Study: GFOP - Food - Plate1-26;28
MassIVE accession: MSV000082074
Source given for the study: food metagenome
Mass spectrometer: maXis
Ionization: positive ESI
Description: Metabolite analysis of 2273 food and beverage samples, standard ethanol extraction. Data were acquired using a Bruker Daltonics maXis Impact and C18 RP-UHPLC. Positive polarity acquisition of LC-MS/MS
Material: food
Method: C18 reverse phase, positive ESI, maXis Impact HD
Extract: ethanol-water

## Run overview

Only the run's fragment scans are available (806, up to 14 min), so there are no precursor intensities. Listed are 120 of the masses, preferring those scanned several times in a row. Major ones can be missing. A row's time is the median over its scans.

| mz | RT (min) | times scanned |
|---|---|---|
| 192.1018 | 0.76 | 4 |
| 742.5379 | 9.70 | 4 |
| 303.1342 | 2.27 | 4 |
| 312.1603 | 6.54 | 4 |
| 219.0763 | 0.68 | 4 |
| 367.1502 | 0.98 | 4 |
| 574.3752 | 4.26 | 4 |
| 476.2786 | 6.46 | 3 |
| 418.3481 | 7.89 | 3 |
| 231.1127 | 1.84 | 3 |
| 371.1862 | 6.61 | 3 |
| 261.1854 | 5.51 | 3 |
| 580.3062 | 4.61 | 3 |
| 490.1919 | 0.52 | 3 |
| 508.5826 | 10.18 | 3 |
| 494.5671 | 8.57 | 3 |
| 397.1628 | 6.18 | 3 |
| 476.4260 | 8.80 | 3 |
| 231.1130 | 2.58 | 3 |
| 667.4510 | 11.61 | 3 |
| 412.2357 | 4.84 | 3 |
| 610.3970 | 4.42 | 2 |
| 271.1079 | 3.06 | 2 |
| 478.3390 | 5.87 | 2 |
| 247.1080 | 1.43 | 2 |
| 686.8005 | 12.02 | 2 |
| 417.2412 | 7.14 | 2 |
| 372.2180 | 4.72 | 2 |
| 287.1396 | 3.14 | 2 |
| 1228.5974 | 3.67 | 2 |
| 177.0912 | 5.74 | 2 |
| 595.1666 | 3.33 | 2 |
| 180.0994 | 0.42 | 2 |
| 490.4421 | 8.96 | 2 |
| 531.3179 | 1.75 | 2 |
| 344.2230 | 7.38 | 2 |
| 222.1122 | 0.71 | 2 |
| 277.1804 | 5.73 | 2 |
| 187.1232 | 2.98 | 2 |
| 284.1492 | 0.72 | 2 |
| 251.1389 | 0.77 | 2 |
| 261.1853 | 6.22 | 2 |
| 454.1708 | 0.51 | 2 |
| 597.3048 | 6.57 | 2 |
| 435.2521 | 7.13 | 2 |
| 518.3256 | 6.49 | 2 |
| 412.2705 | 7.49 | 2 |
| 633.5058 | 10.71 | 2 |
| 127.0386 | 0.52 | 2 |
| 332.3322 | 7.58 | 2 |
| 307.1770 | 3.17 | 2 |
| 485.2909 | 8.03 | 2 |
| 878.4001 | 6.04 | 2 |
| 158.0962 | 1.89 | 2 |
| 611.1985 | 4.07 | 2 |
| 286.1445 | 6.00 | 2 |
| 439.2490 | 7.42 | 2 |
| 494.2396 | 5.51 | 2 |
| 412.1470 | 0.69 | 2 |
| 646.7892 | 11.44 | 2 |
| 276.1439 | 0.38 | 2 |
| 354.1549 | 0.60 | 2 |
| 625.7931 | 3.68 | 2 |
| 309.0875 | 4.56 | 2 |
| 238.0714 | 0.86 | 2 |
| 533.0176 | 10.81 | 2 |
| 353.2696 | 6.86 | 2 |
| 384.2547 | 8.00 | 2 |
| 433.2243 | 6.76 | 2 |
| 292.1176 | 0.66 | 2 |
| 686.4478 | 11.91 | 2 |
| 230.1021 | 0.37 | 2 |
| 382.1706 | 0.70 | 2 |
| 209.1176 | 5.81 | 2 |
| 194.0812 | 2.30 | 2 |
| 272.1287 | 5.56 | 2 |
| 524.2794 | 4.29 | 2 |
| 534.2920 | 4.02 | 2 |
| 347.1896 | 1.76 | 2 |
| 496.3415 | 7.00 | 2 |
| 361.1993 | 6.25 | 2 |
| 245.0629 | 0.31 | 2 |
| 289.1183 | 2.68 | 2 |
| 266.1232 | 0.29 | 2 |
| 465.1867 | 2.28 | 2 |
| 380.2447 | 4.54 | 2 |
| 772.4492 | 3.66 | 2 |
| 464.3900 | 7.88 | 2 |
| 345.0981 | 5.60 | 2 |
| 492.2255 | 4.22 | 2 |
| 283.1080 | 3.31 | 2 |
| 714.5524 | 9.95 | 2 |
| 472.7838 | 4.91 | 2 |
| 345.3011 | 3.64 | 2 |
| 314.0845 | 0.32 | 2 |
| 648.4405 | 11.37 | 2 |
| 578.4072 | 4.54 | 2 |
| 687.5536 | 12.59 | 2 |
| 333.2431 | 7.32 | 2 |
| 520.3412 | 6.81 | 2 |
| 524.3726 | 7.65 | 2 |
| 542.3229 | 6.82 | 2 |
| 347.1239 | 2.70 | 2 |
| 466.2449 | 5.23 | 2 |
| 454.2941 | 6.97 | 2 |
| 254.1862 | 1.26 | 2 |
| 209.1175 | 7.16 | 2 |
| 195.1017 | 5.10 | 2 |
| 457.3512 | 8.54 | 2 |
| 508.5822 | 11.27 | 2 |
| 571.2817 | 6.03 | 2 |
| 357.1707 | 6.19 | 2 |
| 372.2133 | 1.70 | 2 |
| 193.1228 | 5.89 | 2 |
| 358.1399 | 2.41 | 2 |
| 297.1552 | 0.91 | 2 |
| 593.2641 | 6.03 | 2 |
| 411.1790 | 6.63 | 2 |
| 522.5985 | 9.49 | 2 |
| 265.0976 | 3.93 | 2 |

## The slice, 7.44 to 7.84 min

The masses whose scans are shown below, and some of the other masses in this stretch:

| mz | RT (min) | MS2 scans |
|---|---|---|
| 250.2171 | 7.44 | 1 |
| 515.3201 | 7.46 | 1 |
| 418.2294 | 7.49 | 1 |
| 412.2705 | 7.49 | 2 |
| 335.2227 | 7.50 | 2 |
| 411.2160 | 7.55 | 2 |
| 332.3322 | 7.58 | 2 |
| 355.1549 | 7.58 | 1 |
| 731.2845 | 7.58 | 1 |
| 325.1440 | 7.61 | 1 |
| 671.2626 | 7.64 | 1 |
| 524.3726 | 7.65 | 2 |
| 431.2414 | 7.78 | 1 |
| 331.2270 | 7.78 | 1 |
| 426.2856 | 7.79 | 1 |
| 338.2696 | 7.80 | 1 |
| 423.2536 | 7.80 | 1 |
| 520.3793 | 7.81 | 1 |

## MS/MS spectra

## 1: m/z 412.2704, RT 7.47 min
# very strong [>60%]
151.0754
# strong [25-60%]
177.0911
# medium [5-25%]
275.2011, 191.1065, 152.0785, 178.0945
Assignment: [M+NH4]+ of C22H34O6; probably CCCCCC(CC(CCc1ccc(OC)c(OC)c1)OC(C)=O)OC(C)=O or a near isomer. Class: Fatty Acyls.
Peaks: 151.0754 C9H11O2+ | 177.0911 C11H13O2+ | 191.1065 C12H15O2+ | 275.2011 C18H27O2+

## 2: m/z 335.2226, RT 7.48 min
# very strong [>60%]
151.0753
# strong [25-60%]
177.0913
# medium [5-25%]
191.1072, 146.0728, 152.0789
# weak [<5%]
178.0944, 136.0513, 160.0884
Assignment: The ion is C20H31O4+.
Peaks: 146.0728 C10H10O+• | 151.0753 C9H11O2+ | 177.0913 C11H13O2+ | 191.1072 C12H15O2+

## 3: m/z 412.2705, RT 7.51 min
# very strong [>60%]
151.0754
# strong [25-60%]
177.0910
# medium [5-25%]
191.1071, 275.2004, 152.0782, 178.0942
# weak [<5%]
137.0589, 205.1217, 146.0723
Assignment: [M+NH4]+ of C22H34O6; probably CCCCCC(CC(CCc1ccc(OC)c(OC)c1)OC(C)=O)OC(C)=O or a near isomer. Class: Fatty Acyls.
Peaks: 137.0589 C8H9O2+ | 151.0754 C9H11O2+ | 177.0910 C11H13O2+ | 191.1071 C12H15O2+ | 275.2004 C18H27O2+

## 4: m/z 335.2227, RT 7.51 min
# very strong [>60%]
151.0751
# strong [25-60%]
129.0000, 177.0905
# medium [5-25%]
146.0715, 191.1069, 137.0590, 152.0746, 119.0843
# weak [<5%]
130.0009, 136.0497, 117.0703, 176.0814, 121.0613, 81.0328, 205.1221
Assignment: The ion is C20H31O4+.
Peaks: 137.0590 C8H9O2+ | 151.0751 C9H11O2+ | 177.0905 C11H13O2+ | 191.1069 C12H15O2+

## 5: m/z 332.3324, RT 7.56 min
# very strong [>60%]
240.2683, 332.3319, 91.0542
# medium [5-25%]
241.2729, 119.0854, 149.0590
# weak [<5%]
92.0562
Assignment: Benzyl-dimethyl-tetradecylammonium, CCCCCCCCCCCCCC[N+](C)(C)Cc1ccccc1 or a close isomer (C23H42N, [M]+). Class: Benzene and substituted derivatives.
Peaks: 91.0542 C7H7+ | 119.0854 C9H11+ | 240.2683 C16H34N+ | 332.3319 C23H42N+ precursor

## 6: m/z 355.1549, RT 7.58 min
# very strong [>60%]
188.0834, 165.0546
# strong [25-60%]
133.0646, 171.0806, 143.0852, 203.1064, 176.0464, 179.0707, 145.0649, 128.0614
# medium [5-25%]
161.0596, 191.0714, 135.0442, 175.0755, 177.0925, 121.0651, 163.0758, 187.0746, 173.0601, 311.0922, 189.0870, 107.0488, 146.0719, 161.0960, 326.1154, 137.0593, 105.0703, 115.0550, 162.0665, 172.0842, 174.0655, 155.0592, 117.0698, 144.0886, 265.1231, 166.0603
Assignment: C21H22O5, [M+H]+: CC=Cc1cc(OC)c2c(c1)C(C)C(c1cc(OC)c3c(c1)OCO3)O2 or an isomer (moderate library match).
Peaks: 105.0703 C8H9+ | 107.0488 C7H7O+ | 121.0651 C8H9O+ | 133.0646 C9H9O+ | 137.0593 C8H9O2+ | 143.0852 C11H11+ | 145.0649 C10H9O+ | 146.0719 C10H10O+• | 161.0596 C10H9O2+ | 161.0960 C11H13O+ | 163.0758 C10H11O2+ | 165.0546 C9H9O3+ | 171.0806 C12H11O+ | 175.0755 C11H11O2+ | 176.0464 C10H8O3+• | 179.0707 C10H11O3+ | 188.0834 C12H12O2+• | 203.1064 C13H15O2+ | 265.1231 C18H17O2+ | 311.0922 C18H15O5+

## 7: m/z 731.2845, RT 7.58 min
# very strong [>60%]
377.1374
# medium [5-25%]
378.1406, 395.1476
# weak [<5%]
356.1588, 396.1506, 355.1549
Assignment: Elutes with scan 6, and the two masses fit one molecule, C21H22O5, as [M+H]+ there and [2M+Na]+ here. The ion is then C42H44NaO10+.

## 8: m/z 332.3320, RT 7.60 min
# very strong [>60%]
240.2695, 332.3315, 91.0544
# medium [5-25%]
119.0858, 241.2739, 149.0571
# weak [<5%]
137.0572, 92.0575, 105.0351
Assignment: Benzyl-dimethyl-tetradecylammonium, CCCCCCCCCCCCCC[N+](C)(C)Cc1ccccc1 or a close isomer (C23H42N, [M]+). Class: Benzene and substituted derivatives.
Peaks: 91.0544 C7H7+ | 119.0858 C9H11+ | 240.2695 C16H34N+ | 332.3315 C23H42N+ precursor

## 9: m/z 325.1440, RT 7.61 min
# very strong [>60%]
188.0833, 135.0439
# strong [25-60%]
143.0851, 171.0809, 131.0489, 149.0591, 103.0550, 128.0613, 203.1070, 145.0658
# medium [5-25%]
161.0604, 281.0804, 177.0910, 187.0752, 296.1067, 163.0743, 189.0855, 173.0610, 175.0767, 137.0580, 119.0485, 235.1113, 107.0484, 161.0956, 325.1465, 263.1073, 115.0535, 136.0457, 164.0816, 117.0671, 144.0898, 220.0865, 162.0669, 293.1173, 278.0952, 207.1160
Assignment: [M+H]+ of C20H20O4; best candidate, uncertain: Licarin, CC=Cc1cc(OC)c2c(c1)C(C)C(c1ccc3c(c1)OCO3)O2.
Candidates for C20H20O4 [M+H]+, with the chance of each: Licarin, CC=Cc1cc(OC)c2c(c1)C(C)C(c1ccc3c(c1)OCO3)O2 (0.56) | CC=Cc1cc(OC)c2c(c1)C(C)C(c1ccc3cc1OCO3)O2 (0.03) | other (0.41)
Peaks: 103.0550 C8H7+ | 107.0484 C7H7O+ | 115.0535 C9H7+ | 119.0485 C8H7O+ | 128.0613 C10H8+• | 131.0489 C9H7O+ | 135.0439 C8H7O2+ | 143.0851 C11H11+ | 145.0658 C10H9O+ | 149.0591 C9H9O2+ | 161.0604 C10H9O2+ | 161.0956 C11H13O+ | 171.0809 C12H11O+ | 177.0910 C11H13O2+ | 187.0752 C12H11O2+ | 188.0833 C12H12O2+• | 203.1070 C13H15O2+ | 207.1160 C16H15+ | 235.1113 C17H15O+ | 263.1073 C18H15O2+ | 281.0804 C17H13O4+ | 293.1173 C19H17O3+ | 325.1465 C20H21O4+ precursor

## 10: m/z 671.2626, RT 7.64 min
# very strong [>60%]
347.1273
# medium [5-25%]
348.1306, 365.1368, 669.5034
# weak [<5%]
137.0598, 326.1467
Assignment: Comes out with scan 9, and the two masses fit one molecule, C20H20O4, as [M+H]+ there and [2M+Na]+ here. The ion is then C40H40NaO8+.
Peaks: 137.0598 C8H9O2+ | 347.1273 C22H19O4+ | 365.1368 C20H22NaO5+

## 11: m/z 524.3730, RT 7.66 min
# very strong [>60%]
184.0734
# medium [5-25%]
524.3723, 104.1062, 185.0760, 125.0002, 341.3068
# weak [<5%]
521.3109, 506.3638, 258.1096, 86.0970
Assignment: lysophosphatidylcholine; LPC 18:0; C26H54NO7P; [M+H]+. The spectrum gives chain length, not branching or attachment site.
Peaks: 104.1062 C5H14NO+ | 125.0002 C2H6O4P+ | 184.0734 C5H15NO4P+ | 524.3723 C26H55NO7P+ precursor

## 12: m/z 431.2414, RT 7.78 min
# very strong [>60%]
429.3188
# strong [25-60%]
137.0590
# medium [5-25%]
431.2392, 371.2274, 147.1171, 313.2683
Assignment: The ion is C23H36NaO6+. A better scan would help confirm this. Some main peaks are unassigned, so the spectrum may be mixed.

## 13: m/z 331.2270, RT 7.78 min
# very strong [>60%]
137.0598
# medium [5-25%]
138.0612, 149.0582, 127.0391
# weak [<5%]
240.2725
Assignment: Tentative composition C21H31O3+.
Peaks: 127.0391 C6H7O3+ | 137.0598 C8H9O2+

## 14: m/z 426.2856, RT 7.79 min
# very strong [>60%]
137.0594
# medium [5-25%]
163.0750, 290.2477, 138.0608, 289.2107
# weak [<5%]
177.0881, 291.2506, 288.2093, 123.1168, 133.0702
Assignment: Tentatively CCCCCCCC(CC(CCc1ccc(O)c(OC)c1)OC(C)=O)OC(C)=O or a related isomer (C23H36O6, [M+NH4]+).
Peaks: 137.0594 C8H9O2+ | 163.0750 C10H11O2+ | 290.2477 C19H32NO+

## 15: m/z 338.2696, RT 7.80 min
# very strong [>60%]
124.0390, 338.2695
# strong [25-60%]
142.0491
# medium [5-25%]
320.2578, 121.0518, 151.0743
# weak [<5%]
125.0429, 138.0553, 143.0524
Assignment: Ion C20H36NO3+, likely [M+H]+ of C20H35NO3; structure open.
Peaks: 121.0518 C7H7NO+• | 124.0390 C6H6NO2+ | 142.0491 C6H8NO3+ | 320.2578 C20H34NO2+ | 338.2695 C20H36NO3+ precursor

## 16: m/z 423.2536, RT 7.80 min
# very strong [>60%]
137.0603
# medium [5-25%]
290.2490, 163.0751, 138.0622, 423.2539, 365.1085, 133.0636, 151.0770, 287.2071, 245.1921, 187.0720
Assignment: Tentative composition C27H35O4+.
Peaks: 137.0603 C8H9O2+ | 163.0751 C10H11O2+ | 423.2539 C27H35O4+ precursor

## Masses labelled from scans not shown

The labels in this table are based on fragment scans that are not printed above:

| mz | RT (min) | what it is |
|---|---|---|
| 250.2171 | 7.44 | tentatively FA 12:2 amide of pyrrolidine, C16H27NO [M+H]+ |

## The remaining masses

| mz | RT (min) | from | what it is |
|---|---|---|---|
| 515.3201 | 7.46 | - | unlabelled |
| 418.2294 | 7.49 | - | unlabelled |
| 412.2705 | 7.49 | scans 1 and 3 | likely CCCCCC(CC(CCc1ccc(OC)c(OC)c1)OC(C)=O)OC(C)=O or an isomer, C22H34O6 [M+NH4]+ |
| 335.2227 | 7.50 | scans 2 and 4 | C20H31O4+ |
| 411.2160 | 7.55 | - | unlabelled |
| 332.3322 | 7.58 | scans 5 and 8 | Benzyl-dimethyl-tetradecylammonium or an isomer, C23H42N [M]+, usually a lab contaminant |
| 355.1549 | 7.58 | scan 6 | tentatively CC=Cc1cc(OC)c2c(c1)C(C)C(c1cc(OC)c3c(c1)OCO3)O2 or an isomer, C21H22O5 [M+H]+ |
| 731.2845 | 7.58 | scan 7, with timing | probably [2M+Na]+ of the molecule that gives 355.1549 (C21H22O5) |
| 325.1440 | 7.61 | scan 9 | tentatively Licarin, C20H20O4 [M+H]+ |
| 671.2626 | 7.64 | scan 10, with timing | probably [2M+Na]+ of the molecule that gives 325.1440 (tentatively Licarin) |
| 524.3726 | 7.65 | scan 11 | LPC 18:0, C26H54NO7P [M+H]+ |
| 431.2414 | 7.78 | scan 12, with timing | probably [M+Na]+ of the molecule that gives 426.2856 (C23H36O6) |
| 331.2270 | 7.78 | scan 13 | tentatively C21H31O3+ |
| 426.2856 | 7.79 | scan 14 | tentatively CCCCCCCC(CC(CCc1ccc(O)c(OC)c1)OC(C)=O)OC(C)=O or an isomer, C23H36O6 [M+NH4]+ |
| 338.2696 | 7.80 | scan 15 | probably C20H35NO3 [M+H]+ |
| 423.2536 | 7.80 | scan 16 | tentatively C27H35O4+ |
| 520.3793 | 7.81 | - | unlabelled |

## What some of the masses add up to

- At 7.58 min, 2 masses probably come from one molecule, tentatively CC=Cc1cc(OC)c2c(c1)C(C)C(c1cc(OC)c3c(c1)OCO3)O2 or an isomer (C21H22O5): 355.1549 [M+H]+ and 731.2845 [2M+Na]+.
- At 7.61 min, 2 masses probably come from one molecule, tentatively Licarin (C20H20O4): 325.1440 [M+H]+ and 671.2626 [2M+Na]+.
- At 7.79 min, 2 masses probably come from one molecule, tentatively CCCCCCCC(CC(CCc1ccc(O)c(OC)c1)OC(C)=O)OC(C)=O or an isomer (C23H36O6): 426.2856 [M+NH4]+ and 431.2414 [M+Na]+.